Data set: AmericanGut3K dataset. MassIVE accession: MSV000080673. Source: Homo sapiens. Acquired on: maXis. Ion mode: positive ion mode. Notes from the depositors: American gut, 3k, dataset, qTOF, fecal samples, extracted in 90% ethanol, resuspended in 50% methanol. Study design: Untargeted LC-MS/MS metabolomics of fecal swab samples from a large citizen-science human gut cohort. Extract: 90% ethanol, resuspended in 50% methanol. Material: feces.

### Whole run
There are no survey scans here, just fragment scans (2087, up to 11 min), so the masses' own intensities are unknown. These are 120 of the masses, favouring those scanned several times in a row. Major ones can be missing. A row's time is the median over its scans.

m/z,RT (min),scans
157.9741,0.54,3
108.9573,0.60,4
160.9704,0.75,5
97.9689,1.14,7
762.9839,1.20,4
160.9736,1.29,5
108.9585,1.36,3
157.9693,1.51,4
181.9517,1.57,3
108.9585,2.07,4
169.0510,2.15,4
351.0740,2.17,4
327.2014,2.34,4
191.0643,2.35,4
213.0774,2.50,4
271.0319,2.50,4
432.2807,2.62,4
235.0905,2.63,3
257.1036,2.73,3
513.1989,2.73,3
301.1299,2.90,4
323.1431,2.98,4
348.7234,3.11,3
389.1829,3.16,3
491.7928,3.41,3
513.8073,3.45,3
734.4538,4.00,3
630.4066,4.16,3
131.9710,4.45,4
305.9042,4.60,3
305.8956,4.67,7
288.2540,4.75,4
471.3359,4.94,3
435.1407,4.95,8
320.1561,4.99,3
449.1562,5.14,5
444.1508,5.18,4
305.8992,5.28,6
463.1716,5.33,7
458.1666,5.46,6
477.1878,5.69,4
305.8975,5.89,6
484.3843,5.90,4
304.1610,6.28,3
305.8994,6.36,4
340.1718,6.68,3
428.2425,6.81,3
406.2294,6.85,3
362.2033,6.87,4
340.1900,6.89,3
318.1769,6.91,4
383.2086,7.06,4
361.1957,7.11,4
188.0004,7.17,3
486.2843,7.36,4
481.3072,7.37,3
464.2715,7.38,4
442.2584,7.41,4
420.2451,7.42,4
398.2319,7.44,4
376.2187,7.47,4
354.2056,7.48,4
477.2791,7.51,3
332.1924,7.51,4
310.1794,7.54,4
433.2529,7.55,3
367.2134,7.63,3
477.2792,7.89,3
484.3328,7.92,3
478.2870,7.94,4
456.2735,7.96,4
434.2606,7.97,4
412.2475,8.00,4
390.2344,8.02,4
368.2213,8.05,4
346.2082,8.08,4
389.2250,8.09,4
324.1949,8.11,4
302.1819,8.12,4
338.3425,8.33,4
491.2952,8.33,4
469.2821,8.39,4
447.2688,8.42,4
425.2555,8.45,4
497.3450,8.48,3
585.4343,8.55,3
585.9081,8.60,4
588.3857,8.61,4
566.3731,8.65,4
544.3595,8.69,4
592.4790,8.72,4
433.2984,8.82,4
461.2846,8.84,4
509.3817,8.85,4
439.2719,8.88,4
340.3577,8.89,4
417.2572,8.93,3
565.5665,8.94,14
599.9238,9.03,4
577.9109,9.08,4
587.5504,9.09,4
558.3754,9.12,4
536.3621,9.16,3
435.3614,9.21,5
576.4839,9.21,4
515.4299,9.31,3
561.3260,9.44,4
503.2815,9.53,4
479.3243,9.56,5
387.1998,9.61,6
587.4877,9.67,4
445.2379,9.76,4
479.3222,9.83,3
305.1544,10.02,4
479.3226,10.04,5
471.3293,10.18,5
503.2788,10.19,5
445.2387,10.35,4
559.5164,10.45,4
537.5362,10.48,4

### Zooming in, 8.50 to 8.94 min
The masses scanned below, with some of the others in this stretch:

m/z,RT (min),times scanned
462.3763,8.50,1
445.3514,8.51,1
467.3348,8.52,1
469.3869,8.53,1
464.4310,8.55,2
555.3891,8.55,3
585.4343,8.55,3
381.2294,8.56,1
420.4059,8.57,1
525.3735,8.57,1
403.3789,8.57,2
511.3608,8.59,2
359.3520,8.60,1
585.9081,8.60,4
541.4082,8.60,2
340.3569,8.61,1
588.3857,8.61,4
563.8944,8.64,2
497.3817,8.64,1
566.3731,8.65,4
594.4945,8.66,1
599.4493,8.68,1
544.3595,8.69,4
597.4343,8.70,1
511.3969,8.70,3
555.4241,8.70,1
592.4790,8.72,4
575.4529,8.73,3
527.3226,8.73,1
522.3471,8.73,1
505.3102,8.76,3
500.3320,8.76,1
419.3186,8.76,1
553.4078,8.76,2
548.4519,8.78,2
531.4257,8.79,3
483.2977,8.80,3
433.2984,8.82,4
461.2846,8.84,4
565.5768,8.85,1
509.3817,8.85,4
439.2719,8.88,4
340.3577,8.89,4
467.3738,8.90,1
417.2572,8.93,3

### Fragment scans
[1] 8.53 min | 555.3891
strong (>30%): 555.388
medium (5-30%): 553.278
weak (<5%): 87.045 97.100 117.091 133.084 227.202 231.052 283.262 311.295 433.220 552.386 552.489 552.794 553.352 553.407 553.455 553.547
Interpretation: Best ion formula, uncertain: C29H56NaO8+. This ion alone may not settle the call.

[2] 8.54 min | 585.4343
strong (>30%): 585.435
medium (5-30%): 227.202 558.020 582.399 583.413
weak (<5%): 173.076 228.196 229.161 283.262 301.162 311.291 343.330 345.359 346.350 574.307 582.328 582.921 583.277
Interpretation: Best ion formula, uncertain: C33H61O8+. This scan alone may not settle the call.

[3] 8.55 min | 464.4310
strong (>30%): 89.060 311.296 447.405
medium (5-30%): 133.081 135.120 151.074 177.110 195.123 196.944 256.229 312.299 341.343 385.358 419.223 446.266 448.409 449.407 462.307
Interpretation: C26H58NO5+; most likely C26H54O5 as [M+NH4]+. No structure assigned.
Possible structures for C26H54O5 [M+NH4]+ (probability): 2-[2-[2-(2-octadecoxyethoxy)ethoxy]ethoxy]ethanol, CCCCCCCCCCCCCCCCCCOCCOCCOCCOCCO: 0.38 | other: 0.62
Assigned peaks: m/z 447.405 C26H55O5+ | m/z 195.123 C8H19O5+

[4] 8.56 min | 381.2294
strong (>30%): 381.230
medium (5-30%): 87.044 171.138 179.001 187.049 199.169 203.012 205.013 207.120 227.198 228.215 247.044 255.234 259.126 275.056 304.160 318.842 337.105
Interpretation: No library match. No formula scored well.

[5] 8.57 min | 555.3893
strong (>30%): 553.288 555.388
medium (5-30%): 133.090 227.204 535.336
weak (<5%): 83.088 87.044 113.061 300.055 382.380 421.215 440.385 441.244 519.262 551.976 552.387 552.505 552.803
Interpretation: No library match. No formula scored well.

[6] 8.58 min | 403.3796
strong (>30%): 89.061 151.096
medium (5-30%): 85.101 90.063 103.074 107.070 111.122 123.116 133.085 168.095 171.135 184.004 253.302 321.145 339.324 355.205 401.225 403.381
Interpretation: C24H51O4+; most likely C24H50O4 as [M+H]+. No structure assigned.
Possible structures for C24H50O4 [M+H]+ (probability): 2-[2-(2-octadecoxyethoxy)ethoxy]ethanol, CCCCCCCCCCCCCCCCCCOCCOCCOCCO: 0.38 | other: 0.62
Assigned peaks: m/z 403.381 C24H51O4+ (precursor) | m/z 339.324 C22H43O2+ | m/z 151.096 C6H15O4+ | m/z 123.116 C9H15+ | m/z 107.070 C4H11O3+ | m/z 103.074 C5H11O2+ | m/z 85.101 C6H13+

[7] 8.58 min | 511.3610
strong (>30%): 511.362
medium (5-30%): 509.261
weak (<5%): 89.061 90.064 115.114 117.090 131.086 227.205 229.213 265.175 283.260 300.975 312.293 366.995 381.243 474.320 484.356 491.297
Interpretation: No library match. No formula scored well.

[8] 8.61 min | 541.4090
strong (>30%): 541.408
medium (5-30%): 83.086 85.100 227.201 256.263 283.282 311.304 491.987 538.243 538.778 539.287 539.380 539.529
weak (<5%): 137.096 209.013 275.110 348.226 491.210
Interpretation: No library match. No formula scored well.

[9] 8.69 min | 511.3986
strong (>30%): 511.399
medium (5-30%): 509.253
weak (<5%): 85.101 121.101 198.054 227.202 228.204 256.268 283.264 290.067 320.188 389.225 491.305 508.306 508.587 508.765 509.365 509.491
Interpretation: Best ion formula, uncertain: C28H56NaO6+. This scan alone may not settle the call.

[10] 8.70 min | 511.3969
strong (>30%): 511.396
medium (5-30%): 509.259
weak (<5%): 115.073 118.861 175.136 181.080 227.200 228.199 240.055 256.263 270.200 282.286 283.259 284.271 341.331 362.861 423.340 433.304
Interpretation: Best ion formula, uncertain: C28H56NaO6+. This scan alone may not settle the call.

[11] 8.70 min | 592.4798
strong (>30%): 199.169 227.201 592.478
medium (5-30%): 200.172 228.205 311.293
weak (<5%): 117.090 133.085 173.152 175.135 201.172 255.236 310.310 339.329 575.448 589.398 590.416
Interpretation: Best ion formula, uncertain: C32H66NO8+. This ion alone may not settle the call.
Assigned peaks: m/z 592.478 C32H66NO8+ (precursor) | m/z 311.293 C20H39O2+ | m/z 310.310 C20H40NO+ | m/z 227.201 C14H27O2+ | m/z 199.169 C12H23O2+ | m/z 117.090 C6H13O2+

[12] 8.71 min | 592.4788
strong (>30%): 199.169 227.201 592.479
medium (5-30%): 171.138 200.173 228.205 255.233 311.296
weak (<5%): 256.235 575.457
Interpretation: Best ion formula, uncertain: C32H66NO8+. This ion alone may not settle the call.
Assigned peaks: m/z 592.479 C32H66NO8+ (precursor) | m/z 255.233 C16H31O2+ | m/z 227.201 C14H27O2+ | m/z 199.169 C12H23O2+ | m/z 171.138 C10H19O2+

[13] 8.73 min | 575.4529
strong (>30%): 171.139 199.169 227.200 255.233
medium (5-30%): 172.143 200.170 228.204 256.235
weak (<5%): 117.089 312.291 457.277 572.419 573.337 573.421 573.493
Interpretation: The ion is C32H63O8+. This scan alone may not settle the call.
Possible structures for C32H62O8 [M+H]+ (probability): CCCCCCCCCCCC(=O)OCCOCCOCCOCCOCCOC(=O)CCCCCCCCC: 0.10 | other: 0.90
Assigned peaks: m/z 255.233 C16H31O2+ | m/z 227.200 C14H27O2+ | m/z 199.169 C12H23O2+

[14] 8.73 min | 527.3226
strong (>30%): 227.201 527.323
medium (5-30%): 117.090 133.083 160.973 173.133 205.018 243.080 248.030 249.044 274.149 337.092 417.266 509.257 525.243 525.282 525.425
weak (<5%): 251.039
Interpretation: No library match. No formula scored well.

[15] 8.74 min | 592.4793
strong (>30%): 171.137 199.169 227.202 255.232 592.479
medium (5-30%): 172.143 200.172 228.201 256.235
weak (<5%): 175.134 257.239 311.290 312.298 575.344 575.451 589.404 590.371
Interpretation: Best ion formula, uncertain: C32H66NO8+. This ion alone may not settle the call.
Assigned peaks: m/z 592.479 C32H66NO8+ (precursor) | m/z 575.451 C32H63O8+ | m/z 255.232 C16H31O2+ | m/z 199.169 C12H23O2+ | m/z 171.137 C10H19O2+

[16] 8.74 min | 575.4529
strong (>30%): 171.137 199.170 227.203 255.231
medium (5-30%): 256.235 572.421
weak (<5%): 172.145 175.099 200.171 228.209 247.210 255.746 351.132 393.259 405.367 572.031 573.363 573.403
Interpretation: The ion is C32H63O8+. This scan alone may not settle the call.
Possible structures for C32H62O8 [M+H]+ (probability): CCCCCCCCCCCC(=O)OCCOCCOCCOCCOCCOC(=O)CCCCCCCCC: 0.10 | other: 0.90
Assigned peaks: m/z 255.231 C16H31O2+ | m/z 171.137 C10H19O2+

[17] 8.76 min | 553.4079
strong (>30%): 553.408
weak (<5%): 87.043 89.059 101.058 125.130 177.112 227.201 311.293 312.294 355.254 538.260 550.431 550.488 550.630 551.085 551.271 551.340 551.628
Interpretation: The ion is C30H58NaO7+. This ion alone may not settle the call.

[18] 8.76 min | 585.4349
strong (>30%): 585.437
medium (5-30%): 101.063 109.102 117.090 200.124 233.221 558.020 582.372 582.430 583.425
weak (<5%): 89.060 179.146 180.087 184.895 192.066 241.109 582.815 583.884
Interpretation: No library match. No formula scored well.

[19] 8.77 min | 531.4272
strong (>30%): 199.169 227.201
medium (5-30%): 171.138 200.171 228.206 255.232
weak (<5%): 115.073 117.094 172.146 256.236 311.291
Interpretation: Best ion formula, uncertain: C30H59O7+.
Possible structures for C30H58O7 [M+H]+ (probability): CCCCCCCCCCCC(=O)OCCOCCOCCOCCOC(=O)CCCCCCCCC: 0.48 | other: 0.52
Assigned peaks: m/z 255.232 C16H31O2+ | m/z 227.201 C14H27O2+ | m/z 199.169 C12H23O2+ | m/z 171.138 C10H19O2+

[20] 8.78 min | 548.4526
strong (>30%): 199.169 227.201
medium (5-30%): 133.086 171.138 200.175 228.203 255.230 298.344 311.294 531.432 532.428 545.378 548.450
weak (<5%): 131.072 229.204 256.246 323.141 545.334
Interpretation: Tentatively CCCCCCCCCCCC(=O)OCCOCCOCCOCCOC(=O)CCCCCCCCC or a related isomer (C30H58O7, [M+NH4]+).
Assigned peaks: m/z 548.450 C30H62NO7+ (precursor) | m/z 311.294 C20H39O2+ | m/z 255.230 C16H31O2+ | m/z 227.201 C14H27O2+ | m/z 199.169 C12H23O2+ | m/z 171.138 C10H19O2+

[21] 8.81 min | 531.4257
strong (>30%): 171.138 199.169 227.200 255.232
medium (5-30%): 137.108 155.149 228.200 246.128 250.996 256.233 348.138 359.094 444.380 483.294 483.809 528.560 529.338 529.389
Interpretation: Elutes with scan 20, and together they fit one molecule, C30H58O7, as [M+NH4]+ there and [M+H]+ here. So this ion is probably C30H59O7+.
Assigned peaks: m/z 255.232 C16H31O2+ | m/z 227.200 C14H27O2+ | m/z 199.169 C12H23O2+ | m/z 171.138 C10H19O2+

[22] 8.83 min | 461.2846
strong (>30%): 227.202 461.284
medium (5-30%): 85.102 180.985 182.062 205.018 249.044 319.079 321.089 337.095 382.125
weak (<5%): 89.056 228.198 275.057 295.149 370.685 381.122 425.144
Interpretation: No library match. No formula scored well.

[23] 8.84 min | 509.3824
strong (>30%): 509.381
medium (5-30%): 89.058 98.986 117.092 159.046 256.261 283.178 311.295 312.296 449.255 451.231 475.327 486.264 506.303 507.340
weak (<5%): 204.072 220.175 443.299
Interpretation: Best ion formula, uncertain: C30H53O6+.

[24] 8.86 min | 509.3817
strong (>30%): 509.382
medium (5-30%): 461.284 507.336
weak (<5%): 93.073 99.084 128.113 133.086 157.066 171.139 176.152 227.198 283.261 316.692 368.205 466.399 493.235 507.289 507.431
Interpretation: Best ion formula, uncertain: C30H53O6+. This scan alone may not settle the call.

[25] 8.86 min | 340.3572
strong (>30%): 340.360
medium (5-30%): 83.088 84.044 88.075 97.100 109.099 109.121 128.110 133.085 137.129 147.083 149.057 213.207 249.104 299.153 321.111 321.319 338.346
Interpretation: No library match. No formula scored well.

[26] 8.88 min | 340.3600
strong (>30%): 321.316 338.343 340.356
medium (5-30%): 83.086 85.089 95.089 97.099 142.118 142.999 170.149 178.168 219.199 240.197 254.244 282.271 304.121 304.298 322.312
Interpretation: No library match. No formula scored well.

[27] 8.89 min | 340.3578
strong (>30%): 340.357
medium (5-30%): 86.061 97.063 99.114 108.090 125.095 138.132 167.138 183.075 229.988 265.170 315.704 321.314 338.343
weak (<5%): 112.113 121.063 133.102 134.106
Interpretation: The ion is C22H46NO+. This scan alone may not settle the call.

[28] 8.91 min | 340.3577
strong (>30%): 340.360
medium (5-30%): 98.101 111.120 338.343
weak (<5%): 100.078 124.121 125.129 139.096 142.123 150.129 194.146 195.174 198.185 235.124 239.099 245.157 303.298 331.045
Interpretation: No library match. No formula scored well.

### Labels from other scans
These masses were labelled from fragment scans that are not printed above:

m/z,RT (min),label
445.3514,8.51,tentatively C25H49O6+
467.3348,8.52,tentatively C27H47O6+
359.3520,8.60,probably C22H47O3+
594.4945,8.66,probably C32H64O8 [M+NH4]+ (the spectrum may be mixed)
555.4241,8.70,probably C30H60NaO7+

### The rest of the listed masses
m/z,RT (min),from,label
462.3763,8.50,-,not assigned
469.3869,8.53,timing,probably [M+Na]+ of the molecule that gives 464.4310 (C26H54O5)
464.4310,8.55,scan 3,probably C26H54O5 [M+NH4]+
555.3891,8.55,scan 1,tentatively C29H56NaO8+
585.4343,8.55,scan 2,tentatively C33H61O8+
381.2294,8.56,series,"likely a PEG-type polymer or detergent, in a series 44.026 Da apart in neutral mass"
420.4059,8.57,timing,probably [M+NH4]+ of the molecule that gives 403.3789 (C24H50O4)
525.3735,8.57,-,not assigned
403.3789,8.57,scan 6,probably C24H50O4 [M+H]+
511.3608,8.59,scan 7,not assigned
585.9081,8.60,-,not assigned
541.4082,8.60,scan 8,not assigned
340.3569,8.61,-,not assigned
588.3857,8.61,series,"likely a PEG-type polymer or detergent, in a series 44.026 Da apart in neutral mass"
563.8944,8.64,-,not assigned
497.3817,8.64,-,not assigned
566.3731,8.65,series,"likely a PEG-type polymer or detergent, in a series 44.026 Da apart in neutral mass"
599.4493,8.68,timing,probably [M+Na]+ of the molecule that gives 594.4945 (C32H64O8)
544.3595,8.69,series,"likely a PEG-type polymer or detergent, in a series 44.026 Da apart in neutral mass"
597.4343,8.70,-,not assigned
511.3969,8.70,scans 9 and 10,tentatively C28H56NaO6+
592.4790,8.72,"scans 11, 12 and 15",tentatively C32H66NO8+
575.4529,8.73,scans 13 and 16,probably C32H63O8+
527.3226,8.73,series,"likely a PEG-type polymer or detergent, in a series 44.026 Da apart in neutral mass"
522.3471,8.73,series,"likely a PEG-type polymer or detergent, in a series 44.026 Da apart in neutral mass"
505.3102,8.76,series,"likely a PEG-type polymer or detergent, in a series 44.026 Da apart in neutral mass"
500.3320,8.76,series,"likely a PEG-type polymer or detergent, in a series 44.026 Da apart in neutral mass"
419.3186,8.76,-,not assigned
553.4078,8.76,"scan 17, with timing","probably [M+Na]+ of the molecule that gives 548.4519 (tentatively CCCCCCCCCCCC(=O)OCCOCCOCCOCCOC(=O)CCCCCCCCC or an isomer), usually a lab contaminant"
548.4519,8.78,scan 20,"tentatively CCCCCCCCCCCC(=O)OCCOCCOCCOCCOC(=O)CCCCCCCCC or an isomer, C30H58O7 [M+NH4]+, usually a lab contaminant"
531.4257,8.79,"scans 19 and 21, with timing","probably [M+H]+ of the molecule that gives 548.4519 (tentatively CCCCCCCCCCCC(=O)OCCOCCOCCOCCOC(=O)CCCCCCCCC or an isomer), usually a lab contaminant"
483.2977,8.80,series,"likely a PEG-type polymer or detergent, in a series 44.026 Da apart in neutral mass"
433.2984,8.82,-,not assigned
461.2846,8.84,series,"likely a PEG-type polymer or detergent, in a series 44.026 Da apart in neutral mass"
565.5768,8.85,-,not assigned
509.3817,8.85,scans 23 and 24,tentatively C30H53O6+
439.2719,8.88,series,"likely a PEG-type polymer or detergent, in a series 44.026 Da apart in neutral mass"
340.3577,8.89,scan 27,probably C22H46NO+
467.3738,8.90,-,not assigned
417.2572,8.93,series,"likely a PEG-type polymer or detergent, in a series 44.026 Da apart in neutral mass"

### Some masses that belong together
- At 8.55 min, 2 masses probably come from one molecule, C26H54O5: 464.4310 [M+NH4]+ and 469.3869 [M+Na]+.
- At 8.57 min, 2 masses probably come from one molecule, C24H50O4: 403.3789 [M+H]+ and 420.4059 [M+NH4]+.
- At 8.66 min, 2 masses probably come from one molecule, C32H64O8: 594.4945 [M+NH4]+ and 599.4493 [M+Na]+.
- At 8.78 min, 3 masses probably come from one molecule, tentatively CCCCCCCCCCCC(=O)OCCOCCOCCOCCOC(=O)CCCCCCCCC or an isomer (C30H58O7), usually a lab contaminant: 548.4519 [M+NH4]+, 531.4257 [M+H]+ and 553.4078 [M+Na]+.